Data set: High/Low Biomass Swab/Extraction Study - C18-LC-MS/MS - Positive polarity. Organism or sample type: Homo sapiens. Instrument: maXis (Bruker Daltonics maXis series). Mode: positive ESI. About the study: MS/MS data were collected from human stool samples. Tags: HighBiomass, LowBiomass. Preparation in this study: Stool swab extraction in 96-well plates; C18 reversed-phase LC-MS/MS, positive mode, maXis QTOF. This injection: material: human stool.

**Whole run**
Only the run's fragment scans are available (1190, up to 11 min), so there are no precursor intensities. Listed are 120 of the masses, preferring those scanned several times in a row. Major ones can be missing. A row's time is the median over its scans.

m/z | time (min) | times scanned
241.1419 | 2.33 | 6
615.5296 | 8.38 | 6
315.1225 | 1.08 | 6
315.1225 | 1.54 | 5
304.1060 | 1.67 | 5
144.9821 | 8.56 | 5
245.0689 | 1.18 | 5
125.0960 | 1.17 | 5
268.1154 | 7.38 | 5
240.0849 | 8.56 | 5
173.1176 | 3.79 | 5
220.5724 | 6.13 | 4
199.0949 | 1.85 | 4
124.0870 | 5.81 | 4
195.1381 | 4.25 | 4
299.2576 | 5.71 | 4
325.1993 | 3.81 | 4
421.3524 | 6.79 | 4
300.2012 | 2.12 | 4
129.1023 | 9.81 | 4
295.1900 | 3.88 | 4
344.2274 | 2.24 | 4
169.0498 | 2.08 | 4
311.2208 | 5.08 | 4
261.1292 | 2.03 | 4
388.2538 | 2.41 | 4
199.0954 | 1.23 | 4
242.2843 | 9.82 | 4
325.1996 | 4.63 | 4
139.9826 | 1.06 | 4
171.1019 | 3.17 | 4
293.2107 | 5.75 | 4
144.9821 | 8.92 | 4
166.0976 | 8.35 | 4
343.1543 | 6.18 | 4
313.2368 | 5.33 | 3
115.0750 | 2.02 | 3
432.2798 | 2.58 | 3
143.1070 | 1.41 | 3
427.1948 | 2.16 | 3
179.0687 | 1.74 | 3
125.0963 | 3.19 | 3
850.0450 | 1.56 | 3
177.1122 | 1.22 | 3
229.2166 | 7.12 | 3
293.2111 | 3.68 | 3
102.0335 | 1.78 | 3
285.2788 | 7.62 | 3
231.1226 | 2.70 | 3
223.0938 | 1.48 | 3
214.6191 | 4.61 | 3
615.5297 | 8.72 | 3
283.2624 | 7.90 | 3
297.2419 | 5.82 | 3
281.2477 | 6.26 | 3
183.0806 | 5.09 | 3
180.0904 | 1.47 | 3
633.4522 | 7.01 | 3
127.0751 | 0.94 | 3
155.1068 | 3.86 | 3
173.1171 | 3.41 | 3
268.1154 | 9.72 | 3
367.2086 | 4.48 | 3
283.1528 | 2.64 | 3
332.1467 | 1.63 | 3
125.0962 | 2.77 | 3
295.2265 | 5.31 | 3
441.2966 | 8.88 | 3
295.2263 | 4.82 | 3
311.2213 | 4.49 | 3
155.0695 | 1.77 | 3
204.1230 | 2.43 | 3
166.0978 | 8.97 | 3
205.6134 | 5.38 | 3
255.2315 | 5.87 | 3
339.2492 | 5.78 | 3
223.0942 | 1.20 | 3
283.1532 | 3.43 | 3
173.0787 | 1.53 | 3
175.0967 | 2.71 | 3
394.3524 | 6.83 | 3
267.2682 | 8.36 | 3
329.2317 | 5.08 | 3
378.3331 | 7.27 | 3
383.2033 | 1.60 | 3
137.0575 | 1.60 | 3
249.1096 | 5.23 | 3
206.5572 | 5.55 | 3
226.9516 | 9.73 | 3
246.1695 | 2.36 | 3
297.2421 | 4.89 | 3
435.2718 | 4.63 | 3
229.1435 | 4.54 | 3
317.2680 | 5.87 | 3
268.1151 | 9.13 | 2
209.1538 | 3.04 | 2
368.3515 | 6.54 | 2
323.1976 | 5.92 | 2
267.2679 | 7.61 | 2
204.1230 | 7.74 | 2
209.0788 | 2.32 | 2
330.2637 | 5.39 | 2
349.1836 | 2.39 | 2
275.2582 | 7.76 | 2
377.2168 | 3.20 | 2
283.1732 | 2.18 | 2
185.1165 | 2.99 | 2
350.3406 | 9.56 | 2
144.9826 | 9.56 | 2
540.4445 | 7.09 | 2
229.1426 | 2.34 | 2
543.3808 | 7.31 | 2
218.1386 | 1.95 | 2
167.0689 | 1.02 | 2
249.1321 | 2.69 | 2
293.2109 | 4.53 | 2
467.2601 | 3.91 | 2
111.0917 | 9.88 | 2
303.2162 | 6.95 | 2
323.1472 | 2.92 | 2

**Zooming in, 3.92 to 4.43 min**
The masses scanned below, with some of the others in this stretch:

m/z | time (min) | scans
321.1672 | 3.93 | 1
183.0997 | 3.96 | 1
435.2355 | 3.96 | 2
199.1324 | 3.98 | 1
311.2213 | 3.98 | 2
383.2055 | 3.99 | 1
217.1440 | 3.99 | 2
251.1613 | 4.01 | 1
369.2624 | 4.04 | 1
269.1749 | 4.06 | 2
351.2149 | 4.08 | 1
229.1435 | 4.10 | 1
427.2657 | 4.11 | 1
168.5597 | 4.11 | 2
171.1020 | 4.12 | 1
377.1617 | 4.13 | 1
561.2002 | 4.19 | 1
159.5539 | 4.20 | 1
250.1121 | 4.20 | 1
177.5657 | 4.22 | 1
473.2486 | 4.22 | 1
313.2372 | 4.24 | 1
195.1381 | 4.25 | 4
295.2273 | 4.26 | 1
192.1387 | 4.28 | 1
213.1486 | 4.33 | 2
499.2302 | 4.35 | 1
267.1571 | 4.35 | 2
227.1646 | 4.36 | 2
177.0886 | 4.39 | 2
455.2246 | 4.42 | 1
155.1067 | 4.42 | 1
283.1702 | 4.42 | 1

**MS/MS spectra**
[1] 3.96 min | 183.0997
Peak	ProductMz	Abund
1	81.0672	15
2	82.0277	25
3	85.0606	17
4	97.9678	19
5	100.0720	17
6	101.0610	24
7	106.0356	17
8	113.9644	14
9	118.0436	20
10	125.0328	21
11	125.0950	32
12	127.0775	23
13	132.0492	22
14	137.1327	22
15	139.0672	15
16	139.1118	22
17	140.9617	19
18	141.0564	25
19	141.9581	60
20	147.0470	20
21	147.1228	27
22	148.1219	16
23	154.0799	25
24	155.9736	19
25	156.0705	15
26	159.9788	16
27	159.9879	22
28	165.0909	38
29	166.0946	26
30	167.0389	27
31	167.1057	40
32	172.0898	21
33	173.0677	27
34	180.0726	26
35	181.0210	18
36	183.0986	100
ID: Precursor loses HCl to 147.1228. By mass alone: 147.1228 C5H15N4O+, 101.0610 C5H9O2+.

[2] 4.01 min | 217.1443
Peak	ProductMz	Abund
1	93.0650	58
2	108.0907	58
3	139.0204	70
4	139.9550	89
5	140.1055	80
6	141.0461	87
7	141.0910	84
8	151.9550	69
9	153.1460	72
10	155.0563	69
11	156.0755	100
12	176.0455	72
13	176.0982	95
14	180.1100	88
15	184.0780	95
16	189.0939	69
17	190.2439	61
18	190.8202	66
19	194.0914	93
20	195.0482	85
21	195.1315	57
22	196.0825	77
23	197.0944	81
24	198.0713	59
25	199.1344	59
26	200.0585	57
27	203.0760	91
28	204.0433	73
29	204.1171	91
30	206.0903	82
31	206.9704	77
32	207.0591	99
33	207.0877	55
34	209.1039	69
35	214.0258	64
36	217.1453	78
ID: Ion formula C11H21O4+; adduct and structure open. A better scan would help confirm this. Some main peaks are unassigned, so the spectrum may be mixed.

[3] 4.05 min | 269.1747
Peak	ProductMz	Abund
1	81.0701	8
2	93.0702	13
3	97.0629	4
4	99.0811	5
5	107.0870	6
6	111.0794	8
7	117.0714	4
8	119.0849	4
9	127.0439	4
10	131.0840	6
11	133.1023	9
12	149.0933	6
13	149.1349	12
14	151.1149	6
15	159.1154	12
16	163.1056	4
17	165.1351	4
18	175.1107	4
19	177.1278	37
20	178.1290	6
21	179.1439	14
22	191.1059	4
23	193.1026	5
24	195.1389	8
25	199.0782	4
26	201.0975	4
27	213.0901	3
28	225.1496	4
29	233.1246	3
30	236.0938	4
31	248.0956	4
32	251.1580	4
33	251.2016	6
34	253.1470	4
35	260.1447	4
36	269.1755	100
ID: Ion formula C15H25O4+; adduct and structure open.
Peak formulas, by exact mass:
269.1755: C15H25O4+ precursor
225.1496: C13H21O3+ loss of C2H4O
195.1389: C12H19O2+ loss of C3H6O2
191.1059: C12H15O2+
179.1439: C12H19O+ loss of C3H6O3
177.1278: C12H17O+ loss of C3H8O3
175.1107: C12H15O+
159.1154: C12H15+
133.1023: C10H13+ loss of C5H12O4
119.0849: C9H11+ loss of C6H14O4
117.0714: C9H9+
111.0794: C7H11O+ loss of C8H14O3
107.0870: C8H11+ loss of C7H14O4
99.0811: C6H11O+ loss of C9H14O3
93.0702: C7H9+ loss of C8H16O4
81.0701: C6H9+ loss of C9H16O4

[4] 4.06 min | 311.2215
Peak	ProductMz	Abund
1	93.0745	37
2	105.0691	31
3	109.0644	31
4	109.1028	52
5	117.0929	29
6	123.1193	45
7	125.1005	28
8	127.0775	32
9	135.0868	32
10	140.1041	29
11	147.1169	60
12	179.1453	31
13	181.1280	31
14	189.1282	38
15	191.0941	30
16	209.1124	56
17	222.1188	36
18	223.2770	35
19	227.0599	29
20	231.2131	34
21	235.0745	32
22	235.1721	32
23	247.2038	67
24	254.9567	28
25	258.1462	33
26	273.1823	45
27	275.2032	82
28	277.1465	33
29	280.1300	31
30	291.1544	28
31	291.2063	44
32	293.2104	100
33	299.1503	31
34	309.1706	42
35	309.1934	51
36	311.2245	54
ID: C18H31O4+; most likely C18H30O4 as [M+H]+. No structure assigned. Some main peaks are unassigned, so the spectrum may be mixed.

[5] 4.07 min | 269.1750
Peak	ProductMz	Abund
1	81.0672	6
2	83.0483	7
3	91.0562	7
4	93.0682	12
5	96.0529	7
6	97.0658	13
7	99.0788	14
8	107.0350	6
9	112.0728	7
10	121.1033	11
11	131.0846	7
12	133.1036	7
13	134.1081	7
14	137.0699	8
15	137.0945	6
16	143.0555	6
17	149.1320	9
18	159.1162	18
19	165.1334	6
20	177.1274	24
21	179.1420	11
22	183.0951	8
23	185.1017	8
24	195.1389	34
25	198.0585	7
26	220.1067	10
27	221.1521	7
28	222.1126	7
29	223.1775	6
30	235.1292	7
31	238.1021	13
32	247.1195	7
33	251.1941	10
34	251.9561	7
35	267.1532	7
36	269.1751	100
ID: Best ion formula, uncertain: C15H25O4+.

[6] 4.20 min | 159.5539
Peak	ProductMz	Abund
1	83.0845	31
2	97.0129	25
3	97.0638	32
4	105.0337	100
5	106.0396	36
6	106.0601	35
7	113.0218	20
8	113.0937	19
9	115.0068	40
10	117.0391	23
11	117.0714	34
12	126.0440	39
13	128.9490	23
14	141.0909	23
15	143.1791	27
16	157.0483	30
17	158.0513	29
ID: Unknown.

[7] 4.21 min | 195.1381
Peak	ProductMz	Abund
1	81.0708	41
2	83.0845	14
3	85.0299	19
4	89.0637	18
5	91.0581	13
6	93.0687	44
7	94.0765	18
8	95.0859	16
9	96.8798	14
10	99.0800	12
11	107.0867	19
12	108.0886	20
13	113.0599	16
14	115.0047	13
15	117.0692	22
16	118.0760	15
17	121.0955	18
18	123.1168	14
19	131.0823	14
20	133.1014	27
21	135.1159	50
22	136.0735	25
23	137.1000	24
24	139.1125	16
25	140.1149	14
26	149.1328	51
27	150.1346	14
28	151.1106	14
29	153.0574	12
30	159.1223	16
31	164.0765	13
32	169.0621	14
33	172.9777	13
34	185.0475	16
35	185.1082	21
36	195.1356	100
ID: Precursor loses CH2O2 to 149.1328, C2H4O2 to 135.1159. Ranked ion formulas (unconfirmed): C12H19O2+ 0.74. Assuming C12H19O2+: fragments: 151.1106 C10H15O+, 149.1328 C11H17+, 139.1125 C9H15O+, 135.1159 C10H15+, 133.1014 C10H13+, 123.1168 C9H15+, 117.0692 C9H9+, 113.0599 C6H9O2+, 107.0867 C8H11+, 99.0800 C6H11O+, 95.0859 C7H11+, 93.0687 C7H9+, 85.0299 C4H5O2+, 83.0845 C6H11+, 81.0708 C6H9+.

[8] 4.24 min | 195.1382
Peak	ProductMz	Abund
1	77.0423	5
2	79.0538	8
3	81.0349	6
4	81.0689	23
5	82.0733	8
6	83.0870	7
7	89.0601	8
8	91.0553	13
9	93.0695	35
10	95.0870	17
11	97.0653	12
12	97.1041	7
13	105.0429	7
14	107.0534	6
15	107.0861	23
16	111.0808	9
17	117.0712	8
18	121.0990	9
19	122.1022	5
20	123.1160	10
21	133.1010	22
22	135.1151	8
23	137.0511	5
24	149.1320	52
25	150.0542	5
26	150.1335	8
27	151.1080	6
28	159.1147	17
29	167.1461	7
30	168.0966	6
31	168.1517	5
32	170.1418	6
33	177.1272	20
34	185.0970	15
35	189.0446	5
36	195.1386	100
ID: Ion formula C12H19O2+; adduct and structure open.
Peak formulas, by exact mass:
195.1386: C12H19O2+ precursor
177.1272: C12H17O+ loss of H2O
149.1320: C11H17+ loss of CH2O2
133.1010: C10H13+ loss of C2H6O2
123.1160: C9H15+ loss of C3H4O2
117.0712: C9H9+
111.0808: C7H11O+ loss of C5H8O
107.0861: C8H11+ loss of C4H8O2
97.0653: C6H9O+ loss of C6H10O
95.0870: C7H11+ loss of C5H8O2
93.0695: C7H9+ loss of C5H10O2
91.0553: C7H7+ loss of C5H12O2
83.0870: C6H11+ loss of C6H8O2
81.0689: C6H9+ loss of C6H10O2
81.0349: C5H5O+ loss of C7H14O
79.0538: C6H7+ loss of C6H12O2

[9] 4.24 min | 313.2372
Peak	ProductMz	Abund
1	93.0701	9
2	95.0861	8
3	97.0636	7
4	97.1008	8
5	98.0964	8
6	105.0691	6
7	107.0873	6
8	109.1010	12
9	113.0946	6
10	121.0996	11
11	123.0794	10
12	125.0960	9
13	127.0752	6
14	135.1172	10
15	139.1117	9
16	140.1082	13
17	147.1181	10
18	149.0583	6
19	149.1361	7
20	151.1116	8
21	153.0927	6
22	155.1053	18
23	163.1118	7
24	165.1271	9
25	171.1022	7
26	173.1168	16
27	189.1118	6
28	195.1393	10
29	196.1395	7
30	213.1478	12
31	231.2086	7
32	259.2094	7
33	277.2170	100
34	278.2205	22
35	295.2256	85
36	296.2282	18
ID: Ion formula C18H33O4+; adduct and structure open.
Peak formulas, by exact mass:
295.2256: C18H31O3+ loss of H2O
277.2170: C18H29O2+ loss of 2 H2O
213.1478: C12H21O3+ loss of C6H12O
195.1393: C12H19O2+ loss of C6H14O2
189.1118: C9H17O4+ loss of C9H16
173.1168: C9H17O3+ loss of C9H16O
171.1022: C9H15O3+ loss of C9H18O
165.1271: C11H17O+ loss of C7H16O3
163.1118: C11H15O+
155.1053: C9H15O2+ loss of C9H18O2
151.1116: C10H15O+ loss of C8H18O3
149.0583: C9H9O2+
147.1181: C11H15+
139.1117: C9H15O+ loss of C9H18O3
135.1172: C10H15+ loss of C8H18O4
127.0752: C7H11O2+ loss of C11H22O2
125.0960: C8H13O+ loss of C10H20O3
123.0794: C8H11O+ loss of C10H22O3
109.1010: C8H13+
105.0691: C8H9+
97.1008: C7H13+
97.0636: C6H9O+
95.0861: C7H11+
93.0701: C7H9+

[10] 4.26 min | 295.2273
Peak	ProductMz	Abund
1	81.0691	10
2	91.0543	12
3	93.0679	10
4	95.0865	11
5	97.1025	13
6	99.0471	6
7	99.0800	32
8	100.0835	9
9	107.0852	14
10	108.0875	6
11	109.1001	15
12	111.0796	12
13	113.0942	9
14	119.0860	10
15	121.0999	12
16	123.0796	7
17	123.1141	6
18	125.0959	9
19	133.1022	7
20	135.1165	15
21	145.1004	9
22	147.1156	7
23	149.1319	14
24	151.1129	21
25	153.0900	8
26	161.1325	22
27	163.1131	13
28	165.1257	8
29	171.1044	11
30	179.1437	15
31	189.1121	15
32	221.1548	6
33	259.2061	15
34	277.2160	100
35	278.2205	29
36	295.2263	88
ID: Ion formula C18H31O3+; adduct and structure open.
Peak formulas, by exact mass:
295.2263: C18H31O3+ precursor
277.2160: C18H29O2+ loss of H2O
259.2061: C18H27O+ loss of 2 H2O
221.1548: C14H21O2+ loss of C4H10O
179.1437: C12H19O+ loss of C6H12O2
163.1131: C11H15O+ loss of C7H16O2
161.1325: C12H17+ loss of C6H14O3
153.0900: C9H13O2+ loss of C9H18O
151.1129: C10H15O+ loss of C8H16O2
149.1319: C11H17+ loss of C7H14O3
147.1156: C11H15+ loss of C7H16O3
145.1004: C11H13+
135.1165: C10H15+ loss of C8H16O3
133.1022: C10H13+ loss of C8H18O3
125.0959: C8H13O+ loss of C10H18O2
123.0796: C8H11O+ loss of C10H20O2
121.0999: C9H13+ loss of C9H18O3
119.0860: C9H11+ loss of C9H20O3
111.0796: C7H11O+ loss of C11H20O2
109.1001: C8H13+ loss of C10H18O3
107.0852: C8H11+ loss of C10H20O3
99.0800: C6H11O+ loss of C12H20O2
97.1025: C7H13+ loss of C11H18O3
95.0865: C7H11+
91.0543: C7H7+
81.0691: C6H9+

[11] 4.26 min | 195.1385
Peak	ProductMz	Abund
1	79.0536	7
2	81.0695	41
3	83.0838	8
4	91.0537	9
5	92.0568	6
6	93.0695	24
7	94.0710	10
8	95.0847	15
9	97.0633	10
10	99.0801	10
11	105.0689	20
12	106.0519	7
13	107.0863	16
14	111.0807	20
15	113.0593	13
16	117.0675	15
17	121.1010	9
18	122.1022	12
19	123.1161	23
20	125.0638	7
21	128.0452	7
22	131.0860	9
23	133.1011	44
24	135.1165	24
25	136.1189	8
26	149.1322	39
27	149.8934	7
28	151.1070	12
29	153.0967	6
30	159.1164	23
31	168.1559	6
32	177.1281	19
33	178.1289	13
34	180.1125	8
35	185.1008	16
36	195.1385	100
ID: Ion formula C12H19O2+; adduct and structure open.
Peak formulas, by exact mass:
195.1385: C12H19O2+ precursor
177.1281: C12H17O+ loss of H2O
159.1164: C12H15+ loss of 2 H2O
149.1322: C11H17+ loss of CH2O2
135.1165: C10H15+ loss of C2H4O2
133.1011: C10H13+ loss of C2H6O2
131.0860: C10H11+
123.1161: C9H15+ loss of C3H4O2
121.1010: C9H13+ loss of C3H6O2
113.0593: C6H9O2+ loss of C6H10
111.0807: C7H11O+ loss of C5H8O
107.0863: C8H11+ loss of C4H8O2
105.0689: C8H9+ loss of C4H10O2
99.0801: C6H11O+ loss of C6H8O
95.0847: C7H11+ loss of C5H8O2
93.0695: C7H9+ loss of C5H10O2
91.0537: C7H7+ loss of C5H12O2
81.0695: C6H9+ loss of C6H10O2
79.0536: C6H7+ loss of C6H12O2

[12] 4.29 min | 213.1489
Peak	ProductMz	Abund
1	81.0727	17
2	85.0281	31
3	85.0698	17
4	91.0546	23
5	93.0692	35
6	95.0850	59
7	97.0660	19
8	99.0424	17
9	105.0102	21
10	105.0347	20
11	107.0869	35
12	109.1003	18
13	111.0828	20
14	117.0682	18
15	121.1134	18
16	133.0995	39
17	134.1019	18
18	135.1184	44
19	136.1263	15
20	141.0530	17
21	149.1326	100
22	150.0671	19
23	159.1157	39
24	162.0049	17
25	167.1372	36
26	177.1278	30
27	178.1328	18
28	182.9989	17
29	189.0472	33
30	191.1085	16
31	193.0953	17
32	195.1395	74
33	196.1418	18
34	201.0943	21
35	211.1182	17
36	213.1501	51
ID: Ion formula C12H21O3+; adduct and structure open.
Peak formulas, by exact mass:
213.1501: C12H21O3+ precursor
195.1395: C12H19O2+ loss of H2O
177.1278: C12H17O+ loss of 2 H2O
159.1157: C12H15+ loss of 3 H2O
149.1326: C11H17+ loss of CH2O2 + H2O
135.1184: C10H15+ loss of C2H6O3
109.1003: C8H13+ loss of C4H8O3
107.0869: C8H11+ loss of C4H10O3
105.0347: C7H5O+
97.0660: C6H9O+ loss of C6H12O2
95.0850: C7H11+ loss of C5H10O3
93.0692: C7H9+ loss of C5H12O3
91.0546: C7H7+
85.0281: C4H5O2+ loss of C8H16O

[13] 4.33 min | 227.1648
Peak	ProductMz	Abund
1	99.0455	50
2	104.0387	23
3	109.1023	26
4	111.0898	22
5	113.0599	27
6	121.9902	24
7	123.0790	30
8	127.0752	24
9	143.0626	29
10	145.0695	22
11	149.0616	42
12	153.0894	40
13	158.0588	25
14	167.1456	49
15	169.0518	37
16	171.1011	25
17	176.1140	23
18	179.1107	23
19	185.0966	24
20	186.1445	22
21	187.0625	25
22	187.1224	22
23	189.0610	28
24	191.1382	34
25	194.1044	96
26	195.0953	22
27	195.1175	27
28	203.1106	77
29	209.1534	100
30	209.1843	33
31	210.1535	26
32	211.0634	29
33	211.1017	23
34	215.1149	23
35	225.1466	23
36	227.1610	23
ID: Ion formula C13H23O3+; adduct and structure open. Some main peaks are unassigned, so the spectrum may be mixed.

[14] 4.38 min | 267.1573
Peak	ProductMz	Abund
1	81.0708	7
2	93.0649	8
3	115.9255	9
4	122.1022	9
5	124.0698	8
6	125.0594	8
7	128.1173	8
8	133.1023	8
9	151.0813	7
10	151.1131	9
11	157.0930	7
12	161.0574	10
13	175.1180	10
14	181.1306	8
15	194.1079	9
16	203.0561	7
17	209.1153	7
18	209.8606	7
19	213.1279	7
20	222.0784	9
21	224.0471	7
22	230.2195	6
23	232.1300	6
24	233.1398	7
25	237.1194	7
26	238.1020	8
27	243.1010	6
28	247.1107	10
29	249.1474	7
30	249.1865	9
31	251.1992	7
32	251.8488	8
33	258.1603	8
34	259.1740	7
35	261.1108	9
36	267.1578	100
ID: Best ion formula, uncertain: C15H23O4+. A better scan would help confirm this.

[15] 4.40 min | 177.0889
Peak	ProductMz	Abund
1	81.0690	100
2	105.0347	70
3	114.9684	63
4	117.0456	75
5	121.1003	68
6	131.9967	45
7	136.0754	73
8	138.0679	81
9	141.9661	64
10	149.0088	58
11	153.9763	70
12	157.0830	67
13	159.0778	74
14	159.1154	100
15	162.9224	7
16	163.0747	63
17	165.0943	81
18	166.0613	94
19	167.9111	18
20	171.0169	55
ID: Precursor loses H2O to 159.0778, HF to 157.0830.

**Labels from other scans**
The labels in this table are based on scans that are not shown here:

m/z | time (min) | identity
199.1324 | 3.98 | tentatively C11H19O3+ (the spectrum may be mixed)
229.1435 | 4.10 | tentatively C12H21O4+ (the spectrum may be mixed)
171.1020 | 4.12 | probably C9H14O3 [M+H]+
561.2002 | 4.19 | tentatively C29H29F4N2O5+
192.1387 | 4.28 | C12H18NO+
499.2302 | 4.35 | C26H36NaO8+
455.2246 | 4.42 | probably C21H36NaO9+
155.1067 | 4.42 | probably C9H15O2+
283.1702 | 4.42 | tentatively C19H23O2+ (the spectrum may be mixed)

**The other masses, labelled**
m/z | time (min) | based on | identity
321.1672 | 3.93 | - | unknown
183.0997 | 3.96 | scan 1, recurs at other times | unknown (perhaps background, or a peak's tail)
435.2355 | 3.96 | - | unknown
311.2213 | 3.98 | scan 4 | probably C18H30O4 [M+H]+ (the spectrum may be mixed)
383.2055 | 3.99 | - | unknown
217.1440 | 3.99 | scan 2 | probably C11H21O4+ (the spectrum may be mixed)
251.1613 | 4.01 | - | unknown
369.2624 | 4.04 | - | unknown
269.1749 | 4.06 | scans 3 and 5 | C15H25O4+
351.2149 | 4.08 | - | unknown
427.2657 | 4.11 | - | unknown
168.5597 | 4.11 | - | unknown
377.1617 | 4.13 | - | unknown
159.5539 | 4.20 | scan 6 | unknown
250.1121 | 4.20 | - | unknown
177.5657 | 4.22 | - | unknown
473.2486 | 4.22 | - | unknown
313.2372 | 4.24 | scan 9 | C18H33O4+
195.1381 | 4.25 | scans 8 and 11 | C12H19O2+
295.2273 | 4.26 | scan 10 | C18H31O3+
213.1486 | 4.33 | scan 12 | C12H21O3+
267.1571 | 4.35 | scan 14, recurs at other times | tentatively C15H23O4+ (perhaps background, or a peak's tail)
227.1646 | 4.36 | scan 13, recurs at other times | probably C13H23O3+ (the spectrum may be mixed) (perhaps background, or a peak's tail)
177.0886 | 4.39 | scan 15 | unknown